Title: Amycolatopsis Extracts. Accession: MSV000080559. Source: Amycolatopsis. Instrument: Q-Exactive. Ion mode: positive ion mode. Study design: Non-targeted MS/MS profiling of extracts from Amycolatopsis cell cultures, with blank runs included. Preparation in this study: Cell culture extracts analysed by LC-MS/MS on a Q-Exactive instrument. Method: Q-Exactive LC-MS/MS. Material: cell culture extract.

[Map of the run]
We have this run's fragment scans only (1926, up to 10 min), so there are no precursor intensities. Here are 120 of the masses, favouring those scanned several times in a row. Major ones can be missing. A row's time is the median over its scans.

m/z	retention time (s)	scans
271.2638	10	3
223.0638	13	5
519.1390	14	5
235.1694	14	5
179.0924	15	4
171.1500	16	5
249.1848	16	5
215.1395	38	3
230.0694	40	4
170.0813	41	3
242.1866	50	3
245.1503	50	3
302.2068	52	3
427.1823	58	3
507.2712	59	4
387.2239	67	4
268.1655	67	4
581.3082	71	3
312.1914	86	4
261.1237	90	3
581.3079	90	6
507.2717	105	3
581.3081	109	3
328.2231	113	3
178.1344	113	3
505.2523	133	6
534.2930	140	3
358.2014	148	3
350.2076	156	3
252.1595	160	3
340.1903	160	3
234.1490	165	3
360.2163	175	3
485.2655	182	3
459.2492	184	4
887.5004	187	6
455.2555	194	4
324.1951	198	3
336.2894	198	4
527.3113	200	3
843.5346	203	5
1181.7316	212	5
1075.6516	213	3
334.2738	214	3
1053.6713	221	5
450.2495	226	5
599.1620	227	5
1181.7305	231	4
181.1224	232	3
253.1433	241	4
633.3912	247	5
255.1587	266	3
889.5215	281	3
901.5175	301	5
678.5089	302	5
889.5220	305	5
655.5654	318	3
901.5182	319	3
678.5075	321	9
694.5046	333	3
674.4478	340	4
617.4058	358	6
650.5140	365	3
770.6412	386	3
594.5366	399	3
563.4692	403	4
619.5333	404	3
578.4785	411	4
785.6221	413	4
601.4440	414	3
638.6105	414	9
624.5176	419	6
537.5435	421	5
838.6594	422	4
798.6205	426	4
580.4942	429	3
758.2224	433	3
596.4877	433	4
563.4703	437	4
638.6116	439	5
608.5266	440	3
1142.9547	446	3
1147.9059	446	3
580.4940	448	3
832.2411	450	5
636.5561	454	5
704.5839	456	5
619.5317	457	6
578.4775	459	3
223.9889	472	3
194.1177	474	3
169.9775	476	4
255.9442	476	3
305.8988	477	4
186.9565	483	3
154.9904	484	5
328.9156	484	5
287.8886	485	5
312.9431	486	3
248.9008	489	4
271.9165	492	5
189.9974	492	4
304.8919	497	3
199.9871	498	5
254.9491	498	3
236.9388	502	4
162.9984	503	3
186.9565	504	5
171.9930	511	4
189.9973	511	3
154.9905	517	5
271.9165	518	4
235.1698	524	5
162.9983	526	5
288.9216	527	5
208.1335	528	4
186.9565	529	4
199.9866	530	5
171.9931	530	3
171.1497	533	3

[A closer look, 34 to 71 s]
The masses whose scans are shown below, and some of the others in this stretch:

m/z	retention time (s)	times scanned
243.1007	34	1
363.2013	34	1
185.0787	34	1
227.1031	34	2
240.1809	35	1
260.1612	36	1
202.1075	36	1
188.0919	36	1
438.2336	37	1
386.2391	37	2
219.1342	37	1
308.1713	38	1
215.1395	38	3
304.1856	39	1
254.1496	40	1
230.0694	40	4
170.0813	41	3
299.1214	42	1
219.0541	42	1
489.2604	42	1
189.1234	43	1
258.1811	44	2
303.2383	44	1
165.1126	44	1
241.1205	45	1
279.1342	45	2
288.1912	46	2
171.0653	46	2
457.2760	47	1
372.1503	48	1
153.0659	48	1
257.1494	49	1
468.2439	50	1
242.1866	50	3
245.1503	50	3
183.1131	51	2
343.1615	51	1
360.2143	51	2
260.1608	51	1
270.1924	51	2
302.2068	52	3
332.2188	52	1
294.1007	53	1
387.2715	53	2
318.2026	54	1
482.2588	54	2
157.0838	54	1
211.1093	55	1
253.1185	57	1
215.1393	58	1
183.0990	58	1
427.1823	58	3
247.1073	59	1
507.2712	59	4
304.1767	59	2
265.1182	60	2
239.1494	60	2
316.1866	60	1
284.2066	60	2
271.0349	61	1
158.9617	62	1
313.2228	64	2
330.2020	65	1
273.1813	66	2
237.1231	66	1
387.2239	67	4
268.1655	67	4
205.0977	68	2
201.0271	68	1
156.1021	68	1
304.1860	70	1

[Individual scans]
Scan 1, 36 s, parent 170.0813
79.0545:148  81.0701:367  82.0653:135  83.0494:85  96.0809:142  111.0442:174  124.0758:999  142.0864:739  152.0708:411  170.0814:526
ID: Composition C8H12NO3+; not identified further. Confidence 0.98.
Peaks:
- 170.0814 = C8H12NO3+ precursor
- 152.0708 = C8H10NO2+ (H2O lost)
- 142.0864 = C7H12NO2+ (CO lost)
- 124.0758 = C7H10NO+ (CH2O2 lost)
- 111.0442 = C6H7O2+ (C2H5NO lost)
- 96.0809 = C6H10N+ (C2H2O3 lost)
- 83.0494 = C5H7O+ (C3H5NO2 lost)
- 82.0653 = C5H8N+ (C3H4O3 lost)
- 81.0701 = C6H9+ (C2H3NO3 lost)
- 79.0545 = C6H7+ (C2H5NO3 lost)

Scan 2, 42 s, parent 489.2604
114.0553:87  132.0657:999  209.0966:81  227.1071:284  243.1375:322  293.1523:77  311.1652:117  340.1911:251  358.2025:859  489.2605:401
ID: Tentative formulas, best first: C26H37N2O7+ 0.59. Top candidate: [M+H]+ of C26H36N2O7. Under C26H37N2O7+: assigned product ions: 358.2025 C21H28NO4+, 340.1911 C21H26NO3+, 311.1652 C20H23O3+, 293.1523 C20H21O2+, 243.1375 C16H19O2+, 227.1071 C15H15O2+, 209.0966 C15H13O+, 132.0657 C5H10NO3+, 114.0553 C5H8NO2+. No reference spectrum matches.

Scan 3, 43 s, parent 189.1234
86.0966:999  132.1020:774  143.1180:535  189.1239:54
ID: Composition C8H17N2O3+; not identified further. Confidence 1.00.
Peaks:
- 189.1239 = C8H17N2O3+ precursor
- 143.1180 = C7H15N2O+ (CH2O2 lost)
- 132.1020 = C6H14NO2+ (C2H3NO lost)
- 86.0966 = C5H12N+

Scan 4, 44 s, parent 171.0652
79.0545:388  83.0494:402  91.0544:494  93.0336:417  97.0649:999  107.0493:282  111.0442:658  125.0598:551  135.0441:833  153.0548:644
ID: Formula only (level 4): C8H10O4, [M+H]+.
Peaks:
- 153.0548 = C8H9O3+ (H2O lost)
- 135.0441 = C8H7O2+ (2 H2O lost)
- 125.0598 = C7H9O2+ (CH2O2 lost)
- 111.0442 = C6H7O2+ (C2H4O2 lost)
- 107.0493 = C7H7O+ (CH2O2 + H2O lost)
- 97.0649 = C6H9O+ (C2H2O3 lost)
- 93.0336 = C6H5O+ (C2H6O3 lost)
- 91.0544 = C7H7+ (CH4O4 lost)
- 83.0494 = C5H7O+ (C3H4O3 lost)
- 79.0545 = C6H7+ (C2H4O4 lost)

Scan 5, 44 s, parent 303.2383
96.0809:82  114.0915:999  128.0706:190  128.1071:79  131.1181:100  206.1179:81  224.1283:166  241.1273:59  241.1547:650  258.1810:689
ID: Mass differences fit C2H7N to 258.1810. Fragments with one fitting formula: 96.0809 C6H10N+. No formula scored well. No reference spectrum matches.

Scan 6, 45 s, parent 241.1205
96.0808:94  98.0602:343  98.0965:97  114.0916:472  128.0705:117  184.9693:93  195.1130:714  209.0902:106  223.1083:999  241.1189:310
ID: Fragments with one fitting formula: 98.0965 C6H12N+, 96.0808 C6H10N+. No formula scored well. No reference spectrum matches.

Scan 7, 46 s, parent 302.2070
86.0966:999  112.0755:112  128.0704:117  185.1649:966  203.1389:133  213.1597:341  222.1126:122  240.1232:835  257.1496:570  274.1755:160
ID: C14H28N3O4+; most likely C14H27N3O4 as [M+H]+. No structure assigned. A better scan would help confirm this. Confidence 0.84.
Peaks:
- 274.1755 = C12H24N3O4+ (C2H4 lost)
- 257.1496 = C12H21N2O4+ (C2H7N lost)
- 213.1597 = C11H21N2O2+ (C3H7NO2 lost)
- 203.1389 = C9H19N2O3+ (C5H9NO lost)
- 185.1649 = C10H21N2O+
- 128.0704 = C6H10NO2+
- 112.0755 = C6H10NO+
- 86.0966 = C5H12N+
Structure candidates for C14H27N3O4 [M+H]+, most likely first:
- Leu-Val-Ala, CC(C)CC(N)C(=O)NC(C(=O)NC(C)C(=O)O)C(C)C, p=0.22
- Ile-Val-Ala, CCC(C)C(N)C(=O)NC(C(=O)NC(C)C(=O)O)C(C)C, p=0.12
- Val-Ile-Ala, CCC(C)C(NC(=O)C(N)C(C)C)C(=O)NC(C)C(=O)O, p=0.05
- none of these, p=0.61

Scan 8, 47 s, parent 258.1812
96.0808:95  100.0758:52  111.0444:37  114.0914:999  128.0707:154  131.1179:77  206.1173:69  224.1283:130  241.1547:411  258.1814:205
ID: Composition C12H24N3O3+; not identified further. Confidence 1.00. Likely class: Fatty Acyls.
Peaks:
- 258.1814 = C12H24N3O3+ precursor
- 241.1547 = C12H21N2O3+ (NH3 lost)
- 131.1179 = C6H15N2O+
- 128.0707 = C6H10NO2+
- 114.0914 = C6H12NO+
- 100.0758 = C5H10NO+
- 96.0808 = C6H10N+

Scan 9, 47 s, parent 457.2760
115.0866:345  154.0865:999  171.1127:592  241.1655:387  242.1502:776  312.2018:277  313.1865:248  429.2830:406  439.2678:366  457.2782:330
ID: Mass differences fit CO to 429.2830. Fragments with one fitting formula: 115.0866 C5H11N2O+. Tentative formulas, best first: C20H37N6O6+ 0.12. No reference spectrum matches.

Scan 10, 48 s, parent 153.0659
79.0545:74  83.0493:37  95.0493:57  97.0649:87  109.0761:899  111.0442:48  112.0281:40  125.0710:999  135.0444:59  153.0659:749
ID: C7H9N2O2+; most likely C7H8N2O2 as [M+H]+. No structure assigned. Confidence 0.97.
Peaks:
- 153.0659 = C7H9N2O2+ precursor
- 125.0710 = C6H9N2O+ (CO lost)
- 111.0442 = C6H7O2+ (CH2N2 lost)
- 109.0761 = C6H9N2+ (CO2 lost)
- 97.0649 = C6H9O+ (CN2O lost)
- 95.0493 = C6H7O+ (CH2N2O lost)
- 79.0545 = C6H7+ (CH2N2O2 lost)

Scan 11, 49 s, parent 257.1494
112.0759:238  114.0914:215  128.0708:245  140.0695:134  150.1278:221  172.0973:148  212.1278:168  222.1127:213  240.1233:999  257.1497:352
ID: Composition C12H21N2O4+; not identified further. Confidence 0.99.
Peaks:
- 257.1497 = C12H21N2O4+ precursor
- 240.1233 = C12H18NO4+ (NH3 lost)
- 222.1127 = C12H16NO3+ (H2O + NH3 lost)
- 212.1278 = C11H18NO3+ (CH3NO lost)
- 172.0973 = C8H14NO3+ (C4H7NO lost)
- 150.1278 = C10H16N+
- 128.0708 = C6H10NO2+
- 114.0914 = C6H12NO+
- 112.0759 = C6H10NO+

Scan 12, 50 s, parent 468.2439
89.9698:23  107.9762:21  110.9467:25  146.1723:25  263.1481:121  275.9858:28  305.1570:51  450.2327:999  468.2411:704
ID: Mass differences fit H2O to 450.2327. No formula scored well. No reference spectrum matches.

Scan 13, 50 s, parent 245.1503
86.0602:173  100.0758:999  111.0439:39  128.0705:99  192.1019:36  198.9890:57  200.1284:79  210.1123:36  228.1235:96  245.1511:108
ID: Composition C11H21N2O4+; not identified further. Confidence 1.00.
Peaks:
- 245.1511 = C11H21N2O4+ precursor
- 228.1235 = C11H18NO4+ (NH3 lost)
- 200.1284 = C10H18NO3+ (CH3NO lost)
- 128.0705 = C6H10NO2+
- 100.0758 = C5H10NO+
- 86.0602 = C4H8NO+

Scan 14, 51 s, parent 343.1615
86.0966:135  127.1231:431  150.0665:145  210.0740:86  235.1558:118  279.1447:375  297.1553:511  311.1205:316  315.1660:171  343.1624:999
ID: Mass differences fit CO to 315.1660, CH2O2 to 297.1553, CH2O2 + H2O to 279.1447. Tentative formulas, best first: C14H23N4O6+ 0.52. Top candidate: [M+H]+ of C14H22N4O6. Under C14H23N4O6+: assigned product ions: 315.1660 C13H23N4O5+, 297.1553 C13H21N4O4+, 279.1447 C13H19N4O3+, 235.1558 C12H19N4O+, 150.0665 C7H8N3O+, 127.1231 C7H15N2+, 86.0966 C5H12N+. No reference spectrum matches.

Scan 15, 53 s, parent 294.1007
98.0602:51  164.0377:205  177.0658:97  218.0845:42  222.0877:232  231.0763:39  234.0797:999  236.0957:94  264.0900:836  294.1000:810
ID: Mass differences fit CH2O to 264.0900, C2H4O2 to 234.0797. Tentative formulas, best first: C14H17ClN3O2+ 0.76; C13H17N3O3P+ 0.16. Top candidate: [M+H]+ of C14H16ClN3O2. Under C14H17ClN3O2+: fragment formulas: 264.0900 C13H15ClN3O+, 236.0957 C12H15ClN3+, 234.0797 C12H13ClN3+, 177.0658 C9H9N2O2+, 98.0602 C5H8NO+. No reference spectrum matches.

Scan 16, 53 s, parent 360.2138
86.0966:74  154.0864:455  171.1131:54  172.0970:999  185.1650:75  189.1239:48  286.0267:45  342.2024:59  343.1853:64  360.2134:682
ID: Ion formula probably C16H30N3O6+. Confidence 0.81.
Peaks:
- 360.2134 = C16H30N3O6+ precursor
- 343.1853 = C16H27N2O6+ (NH3 lost)
- 342.2024 = C16H28N3O5+ (H2O lost)
- 189.1239 = C8H17N2O3+
- 185.1650 = C10H21N2O+
- 172.0970 = C8H14NO3+
- 171.1131 = C8H15N2O2+
- 154.0864 = C8H12NO2+
- 86.0966 = C5H12N+

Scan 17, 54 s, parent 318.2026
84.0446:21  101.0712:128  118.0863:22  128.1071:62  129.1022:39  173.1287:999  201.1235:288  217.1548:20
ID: C14H28N3O5+; most likely C14H27N3O5 as [M+H]+. No structure assigned. Confidence 0.97.
Peaks:
- 201.1235 = C9H17N2O3+
- 173.1287 = C8H17N2O2+
- 128.1071 = C7H14NO+
- 101.0712 = C4H9N2O+

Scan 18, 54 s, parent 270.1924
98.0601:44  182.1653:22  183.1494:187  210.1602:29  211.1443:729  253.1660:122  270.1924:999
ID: Composition C12H24N5O2+; not identified further. Confidence 1.00. Likely class: Carboxylic acids and derivatives.
Peaks:
- 270.1924 = C12H24N5O2+ precursor
- 253.1660 = C12H21N4O2+ (NH3 lost)
- 211.1443 = C11H19N2O2+ (CH5N3 lost)
- 183.1494 = C10H19N2O+ (C2H5N3O lost)
- 98.0601 = C5H8NO+

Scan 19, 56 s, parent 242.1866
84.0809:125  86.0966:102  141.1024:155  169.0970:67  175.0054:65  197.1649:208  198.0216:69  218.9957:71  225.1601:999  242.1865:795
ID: C12H24N3O2+; most likely C12H23N3O2 as [M+H]+. No structure assigned. Confidence 0.73.
Peaks:
- 242.1865 = C12H24N3O2+ precursor
- 225.1601 = C12H21N2O2+ (NH3 lost)
- 197.1649 = C11H21N2O+ (CH3NO lost)
- 169.0970 = C8H13N2O2+ (C4H11N lost)
- 141.1024 = C7H13N2O+
- 86.0966 = C5H12N+
- 84.0809 = C5H10N+
Structure candidates for C12H23N3O2 [M+H]+, most likely first:
- 3-(4-aminobutyl)-6-(2-methylpropyl)piperazine-2,5-dione, CC(C)CC1NC(=O)C(CCCCN)NC1=O, p=0.40
- 3-(4-aminobutyl)-6-[(2S)-butan-2-yl]piperazine-2,5-dione, CCC(C)C1NC(=O)C(CCCCN)NC1=O (in silico), p=0.10
- none of these, p=0.50

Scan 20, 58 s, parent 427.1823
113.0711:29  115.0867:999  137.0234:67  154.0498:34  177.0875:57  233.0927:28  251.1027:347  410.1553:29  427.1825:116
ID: C18H27N4O8+; most likely C18H26N4O8 as [M+H]+. No structure assigned. Confidence 0.99. Likely class: Carboxylic acids and derivatives.
Peaks:
- 427.1825 = C18H27N4O8+ precursor
- 251.1027 = C12H15N2O4+
- 177.0875 = C6H13N2O4+
- 137.0234 = C7H5O3+
- 115.0867 = C5H11N2O+
Structure candidates for C18H26N4O8 [M+H]+, most likely first:
- NCCCC(NC(=O)c1cccc(O)c1O)C(=O)NC(CCCN(O)C=O)C(=O)O (in silico), p=0.20
- none of these, p=0.80

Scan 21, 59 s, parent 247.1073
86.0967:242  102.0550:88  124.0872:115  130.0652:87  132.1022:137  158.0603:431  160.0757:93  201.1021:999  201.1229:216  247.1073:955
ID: C13H15N2O3+; most likely C13H14N2O3 as [M+H]+. No structure assigned. Confidence 0.92. Likely class: Carboxylic acids and derivatives.
Peaks:
- 247.1073 = C13H15N2O3+ precursor
- 201.1021 = C12H13N2O+ (CH2O2 lost)
- 160.0757 = C10H10NO+ (C3H5NO2 lost)
- 158.0603 = C10H8NO+ (C3H7NO2 lost)
- 130.0652 = C9H8N+
- 102.0550 = C4H8NO2+
Structure candidates for C13H14N2O3 [M+H]+, most likely first:
- CC1NC(C(=O)O)CC12C(=O)Nc1ccccc12 (in silico), p=0.13
- none of these, p=0.87

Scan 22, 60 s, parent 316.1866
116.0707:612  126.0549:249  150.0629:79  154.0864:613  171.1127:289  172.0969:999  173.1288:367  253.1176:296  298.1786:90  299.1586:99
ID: Composition C14H26N3O5+; not identified further. Confidence 0.98.
Peaks:
- 253.1176 = C12H17N2O4+
- 173.1288 = C8H17N2O2+
- 172.0969 = C8H14NO3+
- 171.1127 = C8H15N2O2+
- 154.0864 = C8H12NO2+
- 126.0549 = C6H8NO2+
- 116.0707 = C5H10NO2+
Structure candidates for C14H25N3O5 [M+H]+, most likely first:
- Thr-Val-Pro, CC(C)C(NC(=O)C(N)C(C)O)C(=O)N1CCCC1C(=O)O, p=0.17
- Ser-Ile-Pro, CCC(C)C(NC(=O)C(N)CO)C(=O)N1CCCC1C(=O)O, p=0.06
- Ser-Leu-Pro, CC(C)CC(NC(=O)C(N)CO)C(=O)N1CCCC1C(=O)O, p=0.05
- Val-Thr-Pro, CC(C)C(N)C(=O)NC(C(=O)N1CCCC1C(=O)O)C(C)O, p=0.05
- Leu-Ser-Pro, CC(C)CC(N)C(=O)NC(CO)C(=O)N1CCCC1C(=O)O, p=0.05
- none of these, p=0.62

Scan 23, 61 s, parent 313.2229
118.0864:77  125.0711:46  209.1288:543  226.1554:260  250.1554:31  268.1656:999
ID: Mass differences fit C2H7N to 268.1656. Tentative formulas, best first: C15H29N4O3+ 0.58. Top candidate: [M+H]+ of C15H28N4O3. Under C15H29N4O3+: fragments: 268.1656 C13H22N3O3+, 226.1554 C11H20N3O2+, 209.1288 C11H17N2O2+, 125.0711 C6H9N2O+, 118.0864 C5H12NO2+. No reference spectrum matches.

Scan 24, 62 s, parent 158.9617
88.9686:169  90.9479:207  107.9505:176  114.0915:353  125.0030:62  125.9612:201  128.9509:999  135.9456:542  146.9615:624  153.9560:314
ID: Likely salt cluster ion. Confidence 0.80.

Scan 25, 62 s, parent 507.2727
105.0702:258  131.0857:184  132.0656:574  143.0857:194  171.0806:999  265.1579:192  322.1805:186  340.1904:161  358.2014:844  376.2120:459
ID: C26H39N2O8+; most likely C26H38N2O8 as [M+H]+. No structure assigned. Confidence 0.77. Likely class: Organooxygen compounds.
Peaks:
- 376.2120 = C21H30NO5+
- 358.2014 = C21H28NO4+
- 340.1904 = C21H26NO3+
- 265.1579 = C19H21O+
- 171.0806 = C12H11O+
- 143.0857 = C11H11+
- 132.0656 = C5H10NO3+
- 131.0857 = C10H11+
- 105.0702 = C8H9+
Structure candidates for C26H38N2O8 [M+H]+, most likely first:
- Macrotermycin D, CC1CNC(=O)C2C3C=CC(C)(O)C(OC4OCC(O)C(O)C4N)C=CC=CC3C=CC2C(O)C1O, p=0.10
- Macrotermycin C, CC1CNC(=O)C=CC=CC(C)(O)C(OC2OCC(O)C(O)C2N)C=CC=CC=CC=CC(O)C1O, p=0.06
- none of these, p=0.84

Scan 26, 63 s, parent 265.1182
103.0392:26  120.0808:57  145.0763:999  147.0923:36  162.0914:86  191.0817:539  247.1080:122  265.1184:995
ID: C13H17N2O4+; most likely C13H16N2O4 as [M+H]+. No structure assigned. Confidence 0.90.
Peaks:
- 265.1184 = C13H17N2O4+ precursor
- 247.1080 = C13H15N2O3+ (H2O lost)
- 191.0817 = C10H11N2O2+ (C3H6O2 lost)
- 162.0914 = C10H12NO+
- 145.0763 = C9H9N2+
- 120.0808 = C8H10N+
Structure candidates for C13H16N2O4 [M+H]+, most likely first:
- O=C(OCC(O)CO)C1CN=C(c2ccccc2)N1 (in silico), p=0.10
- none of these, p=0.90

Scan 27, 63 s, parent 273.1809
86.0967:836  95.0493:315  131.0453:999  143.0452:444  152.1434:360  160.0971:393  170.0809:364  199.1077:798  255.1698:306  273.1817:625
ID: C13H25N2O4+; most likely C13H24N2O4 as [M+H]+. No structure assigned. Confidence 0.75. Likely class: Carboxylic acids and derivatives.
Peaks:
- 273.1817 = C13H25N2O4+ precursor
- 255.1698 = C13H23N2O3+ (H2O lost)
- 199.1077 = C9H15N2O3+ (C4H10O lost)
- 170.0809 = C8H12NO3+
- 160.0971 = C7H14NO3+
- 152.1434 = C10H18N+
- 143.0452 = C5H7N2O3+
- 131.0453 = C4H7N2O3+
- 95.0493 = C6H7O+
- 86.0967 = C5H12N+

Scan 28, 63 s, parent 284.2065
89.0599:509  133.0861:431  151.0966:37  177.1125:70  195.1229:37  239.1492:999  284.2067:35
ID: [M+NH4]+ of C12H26O6; best candidate, uncertain: 3,6,9,12,15-Pentaoxaheptadecan-1-ol, CCOCCOCCOCCOCCOCCO. Confidence 0.55.
Peaks:
- 284.2067 = C12H30NO6+ precursor
- 239.1492 = C10H23O6+ (C2H7N lost)
- 133.0861 = C6H13O3+
- 89.0599 = C4H9O2+
Structure candidates for C12H26O6 [M+NH4]+, most likely first:
- 3,6,9,12,15-Pentaoxaheptadecan-1-ol, CCOCCOCCOCCOCCOCCO, p=0.55
- none of these, p=0.45

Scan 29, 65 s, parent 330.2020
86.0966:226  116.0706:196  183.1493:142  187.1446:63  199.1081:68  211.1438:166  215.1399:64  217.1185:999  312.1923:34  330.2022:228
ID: C15H28N3O5+; most likely C15H27N3O5 as [M+H]+. No structure assigned. Confidence 0.98.
Peaks:
- 330.2022 = C15H28N3O5+ precursor
- 217.1185 = C9H17N2O4+
- 215.1399 = C10H19N2O3+
- 211.1438 = C11H19N2O2+
- 199.1081 = C9H15N2O3+
- 187.1446 = C9H19N2O2+
- 183.1493 = C10H19N2O+
- 116.0706 = C5H10NO2+
- 86.0966 = C5H12N+

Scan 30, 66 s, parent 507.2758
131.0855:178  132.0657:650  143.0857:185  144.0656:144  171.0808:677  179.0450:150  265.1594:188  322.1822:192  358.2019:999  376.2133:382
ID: Fragments with one fitting formula: 144.0656 C6H10NO3+, 143.0857 C11H11+, 132.0657 C5H10NO3+, 131.0855 C10H11+. No formula scored well. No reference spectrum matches.

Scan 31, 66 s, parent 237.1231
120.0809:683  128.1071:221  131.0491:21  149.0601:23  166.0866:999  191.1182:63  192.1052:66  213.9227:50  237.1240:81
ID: C12H17N2O3+; most likely C12H16N2O3 as [M+H]+. No structure assigned. Confidence 0.98.
Peaks:
- 237.1240 = C12H17N2O3+ precursor
- 191.1182 = C11H15N2O+ (CH2O2 lost)
- 166.0866 = C9H12NO2+ (C3H5NO lost)
- 128.1071 = C7H14NO+
- 120.0809 = C8H10N+
Structure candidates for C12H16N2O3 [M+H]+, most likely first:
- Ala-phe, CC(N)C(=O)NC(Cc1ccccc1)C(=O)O, p=0.30
- none of these, p=0.70

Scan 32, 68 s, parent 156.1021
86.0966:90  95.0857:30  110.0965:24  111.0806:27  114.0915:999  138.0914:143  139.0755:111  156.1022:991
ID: Composition C8H14NO2+; not identified further. Confidence 0.99.
Peaks:
- 156.1022 = C8H14NO2+ precursor
- 139.0755 = C8H11O2+ (NH3 lost)
- 138.0914 = C8H12NO+ (H2O lost)
- 114.0915 = C6H12NO+ (C2H2O lost)
- 86.0966 = C5H12N+ (C3H2O2 lost)

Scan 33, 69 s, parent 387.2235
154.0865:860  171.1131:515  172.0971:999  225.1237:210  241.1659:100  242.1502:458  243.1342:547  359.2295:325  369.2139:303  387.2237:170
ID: C17H31N4O6+; most likely C17H30N4O6 as [M+H]+. No structure assigned. Confidence 0.87.
Peaks:
- 387.2237 = C17H31N4O6+ precursor
- 369.2139 = C17H29N4O5+ (H2O lost)
- 359.2295 = C16H31N4O5+ (CO lost)
- 243.1342 = C11H19N2O4+
- 242.1502 = C11H20N3O3+
- 241.1659 = C11H21N4O2+
- 225.1237 = C11H17N2O3+
- 172.0971 = C8H14NO3+
- 171.1131 = C8H15N2O2+
- 154.0865 = C8H12NO2+

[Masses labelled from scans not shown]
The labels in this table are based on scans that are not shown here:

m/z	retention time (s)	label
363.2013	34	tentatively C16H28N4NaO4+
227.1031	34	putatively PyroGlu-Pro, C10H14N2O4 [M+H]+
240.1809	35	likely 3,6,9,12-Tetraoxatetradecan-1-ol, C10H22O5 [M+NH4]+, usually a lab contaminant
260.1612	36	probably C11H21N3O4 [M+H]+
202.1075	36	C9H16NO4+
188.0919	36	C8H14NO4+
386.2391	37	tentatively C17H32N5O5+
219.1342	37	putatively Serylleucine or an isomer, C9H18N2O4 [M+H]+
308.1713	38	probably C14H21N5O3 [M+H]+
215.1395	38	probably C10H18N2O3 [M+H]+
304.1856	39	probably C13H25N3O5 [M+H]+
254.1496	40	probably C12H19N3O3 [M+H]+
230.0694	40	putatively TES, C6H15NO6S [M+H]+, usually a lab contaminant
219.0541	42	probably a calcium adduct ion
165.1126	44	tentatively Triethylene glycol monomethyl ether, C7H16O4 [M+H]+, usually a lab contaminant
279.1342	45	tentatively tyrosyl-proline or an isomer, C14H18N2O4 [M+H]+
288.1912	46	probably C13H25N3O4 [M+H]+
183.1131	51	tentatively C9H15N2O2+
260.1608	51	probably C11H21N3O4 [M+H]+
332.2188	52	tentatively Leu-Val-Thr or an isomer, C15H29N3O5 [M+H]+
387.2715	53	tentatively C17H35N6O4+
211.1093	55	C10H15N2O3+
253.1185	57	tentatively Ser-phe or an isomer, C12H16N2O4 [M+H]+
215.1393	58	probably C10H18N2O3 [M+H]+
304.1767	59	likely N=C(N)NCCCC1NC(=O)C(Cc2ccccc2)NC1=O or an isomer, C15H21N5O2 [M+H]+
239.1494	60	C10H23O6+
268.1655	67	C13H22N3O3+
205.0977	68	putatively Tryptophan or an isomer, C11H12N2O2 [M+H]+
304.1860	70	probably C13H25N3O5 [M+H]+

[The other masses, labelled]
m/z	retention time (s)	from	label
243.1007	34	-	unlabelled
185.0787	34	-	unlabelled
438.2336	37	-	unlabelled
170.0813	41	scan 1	C8H12NO3+
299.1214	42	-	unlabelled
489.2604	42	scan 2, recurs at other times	unlabelled (perhaps background, or a peak's tail)
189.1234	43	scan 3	C8H17N2O3+
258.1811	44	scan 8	C12H24N3O3+
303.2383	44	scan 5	unlabelled
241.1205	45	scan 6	unlabelled
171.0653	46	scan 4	probably C8H10O4 [M+H]+
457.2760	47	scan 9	unlabelled
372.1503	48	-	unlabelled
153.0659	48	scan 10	probably C7H8N2O2 [M+H]+
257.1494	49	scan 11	C12H21N2O4+
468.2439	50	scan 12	unlabelled
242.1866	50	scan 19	probably C12H23N3O2 [M+H]+
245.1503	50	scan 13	C11H21N2O4+
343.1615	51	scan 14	unlabelled
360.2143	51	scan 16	tentatively C16H30N3O6+
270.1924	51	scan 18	C12H24N5O2+
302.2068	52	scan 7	probably C14H27N3O4 [M+H]+
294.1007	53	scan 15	unlabelled
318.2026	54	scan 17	probably C14H27N3O5 [M+H]+
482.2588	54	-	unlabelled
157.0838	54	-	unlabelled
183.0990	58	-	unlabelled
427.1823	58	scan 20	probably C18H26N4O8 [M+H]+
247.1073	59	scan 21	probably C13H14N2O3 [M+H]+
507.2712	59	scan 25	probably C26H38N2O8 [M+H]+
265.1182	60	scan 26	probably C13H16N2O4 [M+H]+
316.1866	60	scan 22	C14H26N3O5+
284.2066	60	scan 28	tentatively 3,6,9,12,15-Pentaoxaheptadecan-1-ol, C12H26O6 [M+NH4]+, usually a lab contaminant
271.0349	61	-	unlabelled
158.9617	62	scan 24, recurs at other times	probably a salt cluster ion (perhaps background, or a peak's tail)
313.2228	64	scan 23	unlabelled
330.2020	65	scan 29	probably C15H27N3O5 [M+H]+
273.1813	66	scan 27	probably C13H24N2O4 [M+H]+
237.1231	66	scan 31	probably C12H16N2O3 [M+H]+
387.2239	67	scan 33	probably C17H30N4O6 [M+H]+
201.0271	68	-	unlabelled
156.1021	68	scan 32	C8H14NO2+